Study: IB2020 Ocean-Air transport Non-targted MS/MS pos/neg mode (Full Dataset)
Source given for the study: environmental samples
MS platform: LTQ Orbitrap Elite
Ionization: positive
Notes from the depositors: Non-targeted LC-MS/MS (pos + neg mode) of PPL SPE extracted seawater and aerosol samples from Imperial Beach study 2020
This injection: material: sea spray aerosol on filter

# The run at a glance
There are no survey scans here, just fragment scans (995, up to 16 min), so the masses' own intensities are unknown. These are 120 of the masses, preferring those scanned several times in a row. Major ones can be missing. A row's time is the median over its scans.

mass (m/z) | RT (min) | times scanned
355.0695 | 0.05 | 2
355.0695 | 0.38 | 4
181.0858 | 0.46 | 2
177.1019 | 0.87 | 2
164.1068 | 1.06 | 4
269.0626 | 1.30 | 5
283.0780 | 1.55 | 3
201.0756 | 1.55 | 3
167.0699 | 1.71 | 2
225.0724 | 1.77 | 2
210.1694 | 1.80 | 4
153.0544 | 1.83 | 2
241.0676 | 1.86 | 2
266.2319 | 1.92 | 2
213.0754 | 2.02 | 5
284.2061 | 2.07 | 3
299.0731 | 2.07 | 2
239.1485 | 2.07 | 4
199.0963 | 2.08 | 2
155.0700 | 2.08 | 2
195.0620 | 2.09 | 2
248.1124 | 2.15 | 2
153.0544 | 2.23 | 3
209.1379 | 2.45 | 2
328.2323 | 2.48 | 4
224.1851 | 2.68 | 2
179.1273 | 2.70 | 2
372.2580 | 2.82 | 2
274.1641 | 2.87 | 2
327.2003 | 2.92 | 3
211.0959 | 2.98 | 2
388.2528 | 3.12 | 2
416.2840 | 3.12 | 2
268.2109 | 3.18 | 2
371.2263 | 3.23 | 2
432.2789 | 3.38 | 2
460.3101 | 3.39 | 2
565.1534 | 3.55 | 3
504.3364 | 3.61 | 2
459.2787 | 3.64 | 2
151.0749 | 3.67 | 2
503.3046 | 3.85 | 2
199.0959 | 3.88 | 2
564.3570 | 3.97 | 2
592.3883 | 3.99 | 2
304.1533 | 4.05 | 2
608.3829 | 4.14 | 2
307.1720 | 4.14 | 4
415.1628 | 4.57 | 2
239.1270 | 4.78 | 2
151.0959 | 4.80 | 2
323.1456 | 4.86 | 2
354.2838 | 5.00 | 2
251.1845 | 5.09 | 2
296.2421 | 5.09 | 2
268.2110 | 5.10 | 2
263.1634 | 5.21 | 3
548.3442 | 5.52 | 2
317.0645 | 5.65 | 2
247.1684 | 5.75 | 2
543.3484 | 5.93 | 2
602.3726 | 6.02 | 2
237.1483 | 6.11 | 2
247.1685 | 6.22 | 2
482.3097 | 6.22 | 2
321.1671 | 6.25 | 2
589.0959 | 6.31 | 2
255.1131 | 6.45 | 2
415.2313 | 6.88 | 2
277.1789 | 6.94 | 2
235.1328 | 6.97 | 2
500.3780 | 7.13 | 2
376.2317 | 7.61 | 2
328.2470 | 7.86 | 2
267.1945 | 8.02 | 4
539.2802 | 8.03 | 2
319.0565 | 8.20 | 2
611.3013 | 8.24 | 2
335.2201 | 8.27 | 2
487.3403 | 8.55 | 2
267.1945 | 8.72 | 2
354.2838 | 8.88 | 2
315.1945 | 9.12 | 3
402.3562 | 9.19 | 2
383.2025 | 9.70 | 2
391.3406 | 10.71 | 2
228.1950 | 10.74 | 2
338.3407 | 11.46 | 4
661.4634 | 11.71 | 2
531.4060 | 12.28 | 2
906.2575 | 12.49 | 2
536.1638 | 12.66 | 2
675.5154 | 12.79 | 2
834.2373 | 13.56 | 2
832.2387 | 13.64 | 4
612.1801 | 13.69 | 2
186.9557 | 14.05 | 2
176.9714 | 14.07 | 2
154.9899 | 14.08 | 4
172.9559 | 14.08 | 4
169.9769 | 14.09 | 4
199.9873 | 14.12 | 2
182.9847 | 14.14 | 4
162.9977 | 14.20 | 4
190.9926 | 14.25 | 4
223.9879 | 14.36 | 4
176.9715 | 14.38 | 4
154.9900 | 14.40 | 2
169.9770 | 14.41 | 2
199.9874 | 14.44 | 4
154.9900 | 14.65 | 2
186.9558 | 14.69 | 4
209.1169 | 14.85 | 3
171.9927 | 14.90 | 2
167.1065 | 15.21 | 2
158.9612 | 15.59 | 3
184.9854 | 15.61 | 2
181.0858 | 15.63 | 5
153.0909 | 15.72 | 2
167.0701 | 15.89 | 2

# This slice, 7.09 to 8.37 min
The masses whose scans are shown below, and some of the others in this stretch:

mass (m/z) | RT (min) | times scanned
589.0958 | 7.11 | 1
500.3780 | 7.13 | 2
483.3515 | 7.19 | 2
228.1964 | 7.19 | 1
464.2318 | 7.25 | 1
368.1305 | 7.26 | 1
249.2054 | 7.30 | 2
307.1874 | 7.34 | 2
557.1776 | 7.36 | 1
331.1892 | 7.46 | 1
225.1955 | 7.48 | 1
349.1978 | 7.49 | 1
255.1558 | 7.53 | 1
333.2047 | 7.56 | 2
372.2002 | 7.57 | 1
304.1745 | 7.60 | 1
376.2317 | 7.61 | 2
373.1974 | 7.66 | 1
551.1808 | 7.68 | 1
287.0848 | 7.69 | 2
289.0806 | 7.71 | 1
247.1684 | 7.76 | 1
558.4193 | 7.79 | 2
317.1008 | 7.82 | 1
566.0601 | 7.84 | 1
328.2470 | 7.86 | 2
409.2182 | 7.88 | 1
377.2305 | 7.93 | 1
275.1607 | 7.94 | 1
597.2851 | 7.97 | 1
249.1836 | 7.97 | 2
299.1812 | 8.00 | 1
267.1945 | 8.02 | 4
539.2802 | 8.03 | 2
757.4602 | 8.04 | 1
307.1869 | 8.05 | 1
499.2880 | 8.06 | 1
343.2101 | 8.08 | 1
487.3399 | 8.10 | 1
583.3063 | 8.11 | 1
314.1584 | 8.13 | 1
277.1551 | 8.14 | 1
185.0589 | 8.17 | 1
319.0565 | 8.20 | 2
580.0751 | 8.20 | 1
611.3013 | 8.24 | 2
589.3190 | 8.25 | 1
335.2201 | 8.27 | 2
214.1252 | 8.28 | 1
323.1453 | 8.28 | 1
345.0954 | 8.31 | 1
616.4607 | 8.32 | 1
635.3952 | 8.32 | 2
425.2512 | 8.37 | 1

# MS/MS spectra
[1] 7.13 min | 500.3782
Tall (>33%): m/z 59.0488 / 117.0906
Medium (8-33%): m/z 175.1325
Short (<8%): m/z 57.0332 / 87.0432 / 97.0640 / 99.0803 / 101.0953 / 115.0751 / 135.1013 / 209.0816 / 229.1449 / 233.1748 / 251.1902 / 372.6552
Fragment formulas: 175.1325 C9H19O3+, 117.0906 C6H13O2+, 59.0488 C3H7O+. Likely PPG (8), CC(O)COC(C)COC(C)COC(C)COC(C)COC(C)COC(C)COC(C)CO (C24H50O9, [M+NH4]+). Class: Organooxygen compounds.
Candidates for C24H50O9 [M+NH4]+, with the chance of each: PPG (8), CC(O)COC(C)COC(C)COC(C)COC(C)COC(C)COC(C)COC(C)CO: 72%; CC(O)COC(C)COC(C)COC(C)COCC(C)OCC(C)OCC(C)OCC(C)O: 6%; not listed: 22%

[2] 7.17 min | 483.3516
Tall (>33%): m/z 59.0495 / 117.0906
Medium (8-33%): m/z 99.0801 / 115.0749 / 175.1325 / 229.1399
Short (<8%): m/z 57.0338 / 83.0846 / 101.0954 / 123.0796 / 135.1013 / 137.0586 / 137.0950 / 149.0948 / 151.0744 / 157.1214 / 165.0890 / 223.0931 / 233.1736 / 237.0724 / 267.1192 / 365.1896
Appears at about the same time as scan 1, and together they fit one molecule, C24H50O9, as [M+NH4]+ there and [M+H]+ here. Fragment formulas: 175.1325 C9H19O3+, 117.0906 C6H13O2+, 115.0749 C6H11O2+, 59.0495 C3H7O+. Likely PPG (8), CC(O)COC(C)COC(C)COC(C)COC(C)COC(C)COC(C)COC(C)CO (C24H50O9, [M+H]+). Class: Organooxygen compounds.
Candidates for C24H50O9 [M+H]+, with the chance of each: PPG (8), CC(O)COC(C)COC(C)COC(C)COC(C)COC(C)COC(C)COC(C)CO: 78%; CC(O)COCC(C)OC(C)(C)OC(C)COCC(C)OC(C)(C)OC(C)COCC(C)O: 4%; not listed: 18%

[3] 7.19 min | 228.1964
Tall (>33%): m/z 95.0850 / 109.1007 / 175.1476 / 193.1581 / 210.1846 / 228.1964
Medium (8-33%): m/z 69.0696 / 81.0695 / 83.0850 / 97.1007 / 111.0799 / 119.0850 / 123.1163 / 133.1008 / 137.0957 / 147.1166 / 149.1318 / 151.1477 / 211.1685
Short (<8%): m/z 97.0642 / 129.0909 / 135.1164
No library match. Formula: undetermined. Small ions: 109.1007 C8H13+, 97.1007 C7H13+, 95.0850 C7H11+, 83.0850 C6H11+, 81.0695 C6H9+.

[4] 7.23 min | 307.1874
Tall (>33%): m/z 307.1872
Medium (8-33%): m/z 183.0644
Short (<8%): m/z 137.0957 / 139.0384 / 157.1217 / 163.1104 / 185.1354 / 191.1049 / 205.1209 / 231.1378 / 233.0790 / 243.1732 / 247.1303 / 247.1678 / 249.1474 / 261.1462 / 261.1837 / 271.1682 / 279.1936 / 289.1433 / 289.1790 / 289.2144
Best ion formula, uncertain: C16H28NaO4+. This ion alone may not settle the call.

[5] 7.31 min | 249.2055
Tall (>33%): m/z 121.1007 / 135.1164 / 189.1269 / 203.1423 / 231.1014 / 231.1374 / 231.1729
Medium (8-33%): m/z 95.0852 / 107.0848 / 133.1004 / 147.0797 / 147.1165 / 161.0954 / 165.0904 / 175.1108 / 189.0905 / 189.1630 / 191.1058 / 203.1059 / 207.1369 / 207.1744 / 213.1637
Best ion formula, uncertain: C13H29O4+. This spectrum alone may not be enough to confirm it.

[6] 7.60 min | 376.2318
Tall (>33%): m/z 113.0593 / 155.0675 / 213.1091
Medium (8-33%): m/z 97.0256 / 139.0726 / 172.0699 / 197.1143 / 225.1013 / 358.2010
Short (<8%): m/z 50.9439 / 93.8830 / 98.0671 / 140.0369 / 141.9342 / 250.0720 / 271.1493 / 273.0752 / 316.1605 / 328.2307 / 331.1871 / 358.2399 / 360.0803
Best ion formula, uncertain: C18H34NO7+. This ion alone may not settle the call.

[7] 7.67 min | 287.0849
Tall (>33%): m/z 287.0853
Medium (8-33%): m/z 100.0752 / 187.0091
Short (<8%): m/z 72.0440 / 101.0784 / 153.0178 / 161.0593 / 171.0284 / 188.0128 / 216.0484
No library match. Formula: undetermined. Small ions: 100.0752 C5H10NO+, 72.0440 C3H6NO+.

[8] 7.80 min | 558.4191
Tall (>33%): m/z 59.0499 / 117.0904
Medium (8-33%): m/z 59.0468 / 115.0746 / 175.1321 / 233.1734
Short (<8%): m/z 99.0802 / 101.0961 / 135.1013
Likely PPG (9), CC(O)COC(C)COC(C)COC(C)COC(C)COC(C)COC(C)COC(C)COC(C)CO (C27H56O10, [M+NH4]+). Class: Organooxygen compounds.
Candidates for C27H56O10 [M+NH4]+, with the chance of each: PPG (9), CC(O)COC(C)COC(C)COC(C)COC(C)COC(C)COC(C)COC(C)COC(C)CO: 70%; not listed: 30%

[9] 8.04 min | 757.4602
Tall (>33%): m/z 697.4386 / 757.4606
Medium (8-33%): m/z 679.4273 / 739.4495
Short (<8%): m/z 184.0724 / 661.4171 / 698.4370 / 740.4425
Assigned product ions: 739.4495 C42H63N2O9+, 697.4386 C40H61N2O8+, 679.4273 C40H59N2O7+, 661.4171 C40H57N2O6+. Ion C42H65N2O10+, likely [M+H]+ of C42H64N2O10; structure open.
Candidates for C42H64N2O10 [M+H]+, with the chance of each: CNCCNCC1(O)C2OC(=O)C=C2C2C(CC3(O)C2(C)CCC2C3(O)CC3CC(C(C)C4CCCC4)CCC4C(O)CCC2(C=O)C34OC(C)=O)C1O (in silico): 5%; CNCCNCC1(O)C2OC(=O)C=C2C2C(CC3(OC(C)=O)C2(C)CCC2C3(O)CC3CC(C(C)C4CCCC4)CCC4C(O)CCC2(C=O)C34O)C1O (in silico): 3%; CNCCNCC1(O)C2OC(=O)C=C2C2C(CC3(O)C2(C)CCC2C3(O)CC3CC(C(C)C4CCCC4)CCC4C(OC(C)=O)CCC2(C=O)C34O)C1O (in silico): 3%; not listed: 89%

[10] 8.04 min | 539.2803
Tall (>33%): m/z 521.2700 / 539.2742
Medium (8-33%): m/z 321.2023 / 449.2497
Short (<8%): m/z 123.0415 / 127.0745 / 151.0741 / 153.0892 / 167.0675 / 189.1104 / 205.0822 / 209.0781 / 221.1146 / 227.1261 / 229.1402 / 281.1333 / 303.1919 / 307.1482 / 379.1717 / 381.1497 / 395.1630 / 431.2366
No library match. Formula: undetermined. Neutral losses: H2O to 521.2700. Small ions: 127.0745 C7H11O2+.

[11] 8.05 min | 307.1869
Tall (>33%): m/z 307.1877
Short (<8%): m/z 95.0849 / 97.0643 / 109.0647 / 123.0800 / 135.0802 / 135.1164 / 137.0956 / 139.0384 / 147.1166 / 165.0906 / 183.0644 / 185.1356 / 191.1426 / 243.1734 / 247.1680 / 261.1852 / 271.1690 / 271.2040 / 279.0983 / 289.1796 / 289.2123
Ion C16H28NaO4+, likely [M+Na]+ of C16H28O4; structure open. A better scan would help confirm this.

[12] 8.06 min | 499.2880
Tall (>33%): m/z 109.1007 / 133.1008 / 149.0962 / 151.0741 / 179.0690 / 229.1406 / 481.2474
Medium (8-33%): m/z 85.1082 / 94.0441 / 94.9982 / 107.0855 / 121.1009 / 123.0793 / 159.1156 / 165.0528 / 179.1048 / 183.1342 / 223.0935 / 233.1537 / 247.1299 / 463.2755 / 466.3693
Peaks explained: 179.0690 C10H11O3+, 133.1008 C10H13+, 109.1007 C8H13+. Best ion formula, uncertain: C26H43O9+.

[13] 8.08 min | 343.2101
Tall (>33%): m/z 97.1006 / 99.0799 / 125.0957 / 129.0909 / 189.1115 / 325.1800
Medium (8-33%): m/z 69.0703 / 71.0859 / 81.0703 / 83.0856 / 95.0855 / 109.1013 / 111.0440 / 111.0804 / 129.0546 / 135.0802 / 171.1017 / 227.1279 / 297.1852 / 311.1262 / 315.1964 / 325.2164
Best ion formula, uncertain: C18H31O6+. This ion alone may not settle the call.

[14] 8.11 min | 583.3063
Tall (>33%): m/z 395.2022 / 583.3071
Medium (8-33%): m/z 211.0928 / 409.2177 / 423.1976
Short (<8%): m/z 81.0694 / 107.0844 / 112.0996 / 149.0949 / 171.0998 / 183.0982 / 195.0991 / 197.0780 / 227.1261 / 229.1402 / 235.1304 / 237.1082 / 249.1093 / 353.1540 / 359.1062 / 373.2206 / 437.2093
Best ion formula, uncertain: C28H48NaO11+.

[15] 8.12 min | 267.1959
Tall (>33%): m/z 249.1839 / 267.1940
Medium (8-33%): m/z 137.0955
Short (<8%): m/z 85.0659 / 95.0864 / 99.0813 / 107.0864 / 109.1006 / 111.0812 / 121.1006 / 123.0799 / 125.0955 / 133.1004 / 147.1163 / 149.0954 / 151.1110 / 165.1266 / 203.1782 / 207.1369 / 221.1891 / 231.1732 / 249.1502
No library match. Formula: undetermined. Small ions: 151.1110 C10H15O+, 147.1163 C11H15+, 137.0955 C9H13O+, 133.1004 C10H13+, 123.0799 C8H11O+.

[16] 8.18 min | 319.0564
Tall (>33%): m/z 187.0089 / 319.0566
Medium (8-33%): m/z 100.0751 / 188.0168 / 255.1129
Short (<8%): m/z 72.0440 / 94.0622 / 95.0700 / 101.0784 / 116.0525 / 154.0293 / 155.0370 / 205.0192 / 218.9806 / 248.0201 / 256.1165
Fragments: 255.1129 C10H20N2NaO2S+, 188.0168 C5H11NNaOS2+, 154.0293 C5H9NNaOS+, 100.0751 C5H10NO+. Ion C10H20N2NaO2S3+, likely [M+Na]+ of C10H20N2O2S3; structure open.
Candidates for C10H20N2O2S3 [M+Na]+, with the chance of each: CCN(CC)C(=O)SSSC(=O)N(CC)CC (in silico): 20%; not listed: 80%

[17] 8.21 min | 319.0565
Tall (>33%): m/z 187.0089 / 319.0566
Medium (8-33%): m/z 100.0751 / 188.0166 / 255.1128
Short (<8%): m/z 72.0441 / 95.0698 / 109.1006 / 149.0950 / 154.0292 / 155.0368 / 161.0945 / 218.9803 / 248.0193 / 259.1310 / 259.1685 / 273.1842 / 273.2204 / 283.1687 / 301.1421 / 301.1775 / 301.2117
Assigned product ions: 255.1128 C10H20N2NaO2S+, 100.0751 C5H10NO+. Ion C10H20N2NaO2S3+, likely [M+Na]+ of C10H20N2O2S3; structure open.
Candidates for C10H20N2O2S3 [M+Na]+, with the chance of each: CCN(CC)C(=O)SSSC(=O)N(CC)CC (in silico): 20%; not listed: 80%

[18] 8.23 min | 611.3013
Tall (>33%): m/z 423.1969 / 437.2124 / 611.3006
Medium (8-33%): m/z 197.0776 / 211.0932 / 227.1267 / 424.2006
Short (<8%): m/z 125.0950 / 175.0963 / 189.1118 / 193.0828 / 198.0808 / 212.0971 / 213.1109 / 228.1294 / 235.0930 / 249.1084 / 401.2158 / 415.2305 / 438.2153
Assigned ions: 437.2124 C21H34NaO8+, 423.1969 C20H32NaO8+, 211.0932 C9H16NaO4+. Best ion formula, uncertain: C29H48NaO12+.

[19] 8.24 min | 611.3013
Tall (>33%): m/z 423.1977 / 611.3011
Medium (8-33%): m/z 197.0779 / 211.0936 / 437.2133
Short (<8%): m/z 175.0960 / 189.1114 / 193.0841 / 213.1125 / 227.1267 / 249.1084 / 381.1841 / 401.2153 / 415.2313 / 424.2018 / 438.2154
Fragments: 437.2133 C21H34NaO8+, 423.1977 C20H32NaO8+. Best ion formula, uncertain: C29H48NaO12+.

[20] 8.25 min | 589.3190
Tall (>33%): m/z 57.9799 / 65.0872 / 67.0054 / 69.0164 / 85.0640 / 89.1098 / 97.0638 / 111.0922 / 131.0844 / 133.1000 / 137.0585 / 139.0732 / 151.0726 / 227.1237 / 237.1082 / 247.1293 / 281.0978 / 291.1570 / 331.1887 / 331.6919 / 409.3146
Best ion formula, uncertain: C29H49O12+. A better scan would help confirm this.

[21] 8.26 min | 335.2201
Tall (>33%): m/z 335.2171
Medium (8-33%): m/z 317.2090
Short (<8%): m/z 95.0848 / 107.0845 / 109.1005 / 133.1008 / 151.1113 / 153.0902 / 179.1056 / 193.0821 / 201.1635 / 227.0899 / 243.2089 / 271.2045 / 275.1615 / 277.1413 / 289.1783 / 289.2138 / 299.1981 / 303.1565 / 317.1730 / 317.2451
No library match. Formula: undetermined. Neutral losses: H2O to 317.2090, 2 H2O to 299.1981, CH2O2 to 289.2138, CH2O2 + H2O to 271.2045. Small ions: 151.1113 C10H15O+, 133.1008 C10H13+, 109.1005 C8H13+, 95.0848 C7H11+.

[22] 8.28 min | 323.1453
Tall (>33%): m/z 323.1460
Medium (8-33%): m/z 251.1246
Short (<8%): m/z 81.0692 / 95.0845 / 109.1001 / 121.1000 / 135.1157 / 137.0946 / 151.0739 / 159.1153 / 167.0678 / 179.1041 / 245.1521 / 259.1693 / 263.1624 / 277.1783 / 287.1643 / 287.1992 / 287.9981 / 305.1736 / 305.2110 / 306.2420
Best ion formula, uncertain: C15H24NaO6+. A better scan would help confirm this.

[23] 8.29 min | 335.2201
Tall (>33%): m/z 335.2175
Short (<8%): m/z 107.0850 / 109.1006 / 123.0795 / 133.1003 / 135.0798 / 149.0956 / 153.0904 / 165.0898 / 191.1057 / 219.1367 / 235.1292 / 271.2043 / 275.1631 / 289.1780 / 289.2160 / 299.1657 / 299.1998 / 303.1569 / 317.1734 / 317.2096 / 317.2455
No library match. Formula: undetermined. Neutral losses: H2O to 317.2096, 2 H2O to 299.1998, C2H6O to 289.1780, CH2O2 + H2O to 271.2043. Small ions: 153.0904 C9H13O2+, 149.0956 C10H13O+, 135.0798 C9H11O+, 123.0795 C8H11O+, 107.0850 C8H11+.

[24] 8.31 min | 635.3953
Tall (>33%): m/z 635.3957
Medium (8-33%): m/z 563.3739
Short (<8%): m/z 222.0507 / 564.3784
Ion C30H60NaO12+, likely [M+Na]+ of C30H60O12; structure open. This ion alone may not settle the call.

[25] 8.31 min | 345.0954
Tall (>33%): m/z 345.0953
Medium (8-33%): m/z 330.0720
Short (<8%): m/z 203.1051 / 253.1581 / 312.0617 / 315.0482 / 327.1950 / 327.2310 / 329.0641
[M+H]+ of C18H16O7; probably Pachypodol, COc1cc(O)c2c(=O)c(OC)c(-c3ccc(O)c(OC)c3)oc2c1 or a near isomer. Class: Flavonoids.
Candidates for C18H16O7 [M+H]+, with the chance of each: Pachypodol, COc1cc(O)c2c(=O)c(OC)c(-c3ccc(O)c(OC)c3)oc2c1: 49%; Ayanin, COc1cc(O)c2c(=O)c(OC)c(-c3ccc(OC)c(O)c3)oc2c1: 11%; not listed: 40%

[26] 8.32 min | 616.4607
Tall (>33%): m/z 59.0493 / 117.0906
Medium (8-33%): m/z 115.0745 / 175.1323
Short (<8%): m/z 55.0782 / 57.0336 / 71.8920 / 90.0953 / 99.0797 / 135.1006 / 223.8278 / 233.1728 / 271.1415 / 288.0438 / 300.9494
Assigned product ions: 233.1728 C12H25O4+, 175.1323 C9H19O3+, 117.0906 C6H13O2+, 115.0745 C6H11O2+, 59.0493 C3H7O+, 57.0336 C3H5O+. Likely PPG (10), CC(O)COC(C)COC(C)COC(C)COC(C)COC(C)COC(C)COC(C)COC(C)COC(C)CO (C30H62O11, [M+NH4]+). Class: Organooxygen compounds.
Candidates for C30H62O11 [M+NH4]+, with the chance of each: PPG (10), CC(O)COC(C)COC(C)COC(C)COC(C)COC(C)COC(C)COC(C)COC(C)COC(C)CO: 80%; CC(O)COC(C)COC(C)COC(C)COC(C)COCC(C)OCC(C)OCC(C)OCC(C)OCC(C)O: 6%; not listed: 14%

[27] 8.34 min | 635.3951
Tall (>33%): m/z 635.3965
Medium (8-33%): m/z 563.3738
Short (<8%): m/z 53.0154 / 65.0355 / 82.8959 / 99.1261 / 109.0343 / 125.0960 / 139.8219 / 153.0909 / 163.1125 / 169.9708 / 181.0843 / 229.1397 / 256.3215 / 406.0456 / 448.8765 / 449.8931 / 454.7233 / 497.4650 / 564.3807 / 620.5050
Ion C30H60NaO12+, likely [M+Na]+ of C30H60O12; structure open. This ion alone may not settle the call.

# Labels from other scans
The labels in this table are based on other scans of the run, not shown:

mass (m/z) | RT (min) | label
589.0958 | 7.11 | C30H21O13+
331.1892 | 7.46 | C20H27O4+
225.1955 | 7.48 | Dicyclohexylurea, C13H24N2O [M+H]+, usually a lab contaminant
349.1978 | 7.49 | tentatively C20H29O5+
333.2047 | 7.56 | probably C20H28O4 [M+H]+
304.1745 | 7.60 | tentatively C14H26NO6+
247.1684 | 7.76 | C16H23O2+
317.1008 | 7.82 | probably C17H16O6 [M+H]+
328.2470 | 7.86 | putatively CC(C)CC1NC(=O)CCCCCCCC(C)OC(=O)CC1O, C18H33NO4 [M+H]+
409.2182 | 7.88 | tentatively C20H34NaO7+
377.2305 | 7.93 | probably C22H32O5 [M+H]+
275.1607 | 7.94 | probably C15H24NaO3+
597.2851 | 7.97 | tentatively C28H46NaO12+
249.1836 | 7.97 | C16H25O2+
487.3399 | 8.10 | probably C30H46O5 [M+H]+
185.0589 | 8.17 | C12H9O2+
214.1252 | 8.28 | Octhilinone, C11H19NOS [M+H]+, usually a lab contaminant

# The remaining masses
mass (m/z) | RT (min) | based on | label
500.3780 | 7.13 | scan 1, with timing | probably [M+NH4]+ of the molecule that gives 483.3515 (likely PPG (8)), usually a lab contaminant
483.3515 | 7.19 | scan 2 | likely PPG (8), C24H50O9 [M+H]+, usually a lab contaminant
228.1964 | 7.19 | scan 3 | unlabelled
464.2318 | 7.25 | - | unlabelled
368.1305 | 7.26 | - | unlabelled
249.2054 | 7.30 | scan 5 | tentatively C13H29O4+
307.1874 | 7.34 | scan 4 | tentatively C16H28NaO4+
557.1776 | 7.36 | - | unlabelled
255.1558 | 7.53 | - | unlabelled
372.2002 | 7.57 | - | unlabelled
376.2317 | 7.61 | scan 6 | tentatively C18H34NO7+
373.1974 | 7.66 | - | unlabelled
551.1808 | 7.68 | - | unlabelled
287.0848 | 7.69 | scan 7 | unlabelled
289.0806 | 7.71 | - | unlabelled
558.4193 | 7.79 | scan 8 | likely PPG (9), C27H56O10 [M+NH4]+, usually a lab contaminant
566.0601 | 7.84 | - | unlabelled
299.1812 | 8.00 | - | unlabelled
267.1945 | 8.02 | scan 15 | unlabelled
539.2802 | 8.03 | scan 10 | unlabelled
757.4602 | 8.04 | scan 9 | probably C42H64N2O10 [M+H]+
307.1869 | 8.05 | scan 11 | probably C16H28O4 [M+Na]+
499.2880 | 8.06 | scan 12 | tentatively C26H43O9+
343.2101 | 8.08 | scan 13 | tentatively C18H31O6+
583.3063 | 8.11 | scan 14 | tentatively C28H48NaO11+
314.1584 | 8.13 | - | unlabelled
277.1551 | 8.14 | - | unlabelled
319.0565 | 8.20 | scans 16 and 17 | probably C10H20N2O2S3 [M+Na]+
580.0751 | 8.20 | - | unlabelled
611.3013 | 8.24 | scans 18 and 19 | tentatively C29H48NaO12+
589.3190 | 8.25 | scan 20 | tentatively C29H49O12+
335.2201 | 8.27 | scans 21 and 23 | unlabelled
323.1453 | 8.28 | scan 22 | tentatively C15H24NaO6+
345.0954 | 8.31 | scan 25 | likely Pachypodol or an isomer, C18H16O7 [M+H]+
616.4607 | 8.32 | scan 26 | likely PPG (10), C30H62O11 [M+NH4]+, usually a lab contaminant
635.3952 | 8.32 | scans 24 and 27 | probably C30H60O12 [M+Na]+
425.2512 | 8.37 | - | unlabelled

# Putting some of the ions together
- At 7.19 min, 2 masses probably come from one molecule, likely PPG (8) (C24H50O9), usually a lab contaminant: 483.3515 [M+H]+ and 500.3780 [M+NH4]+.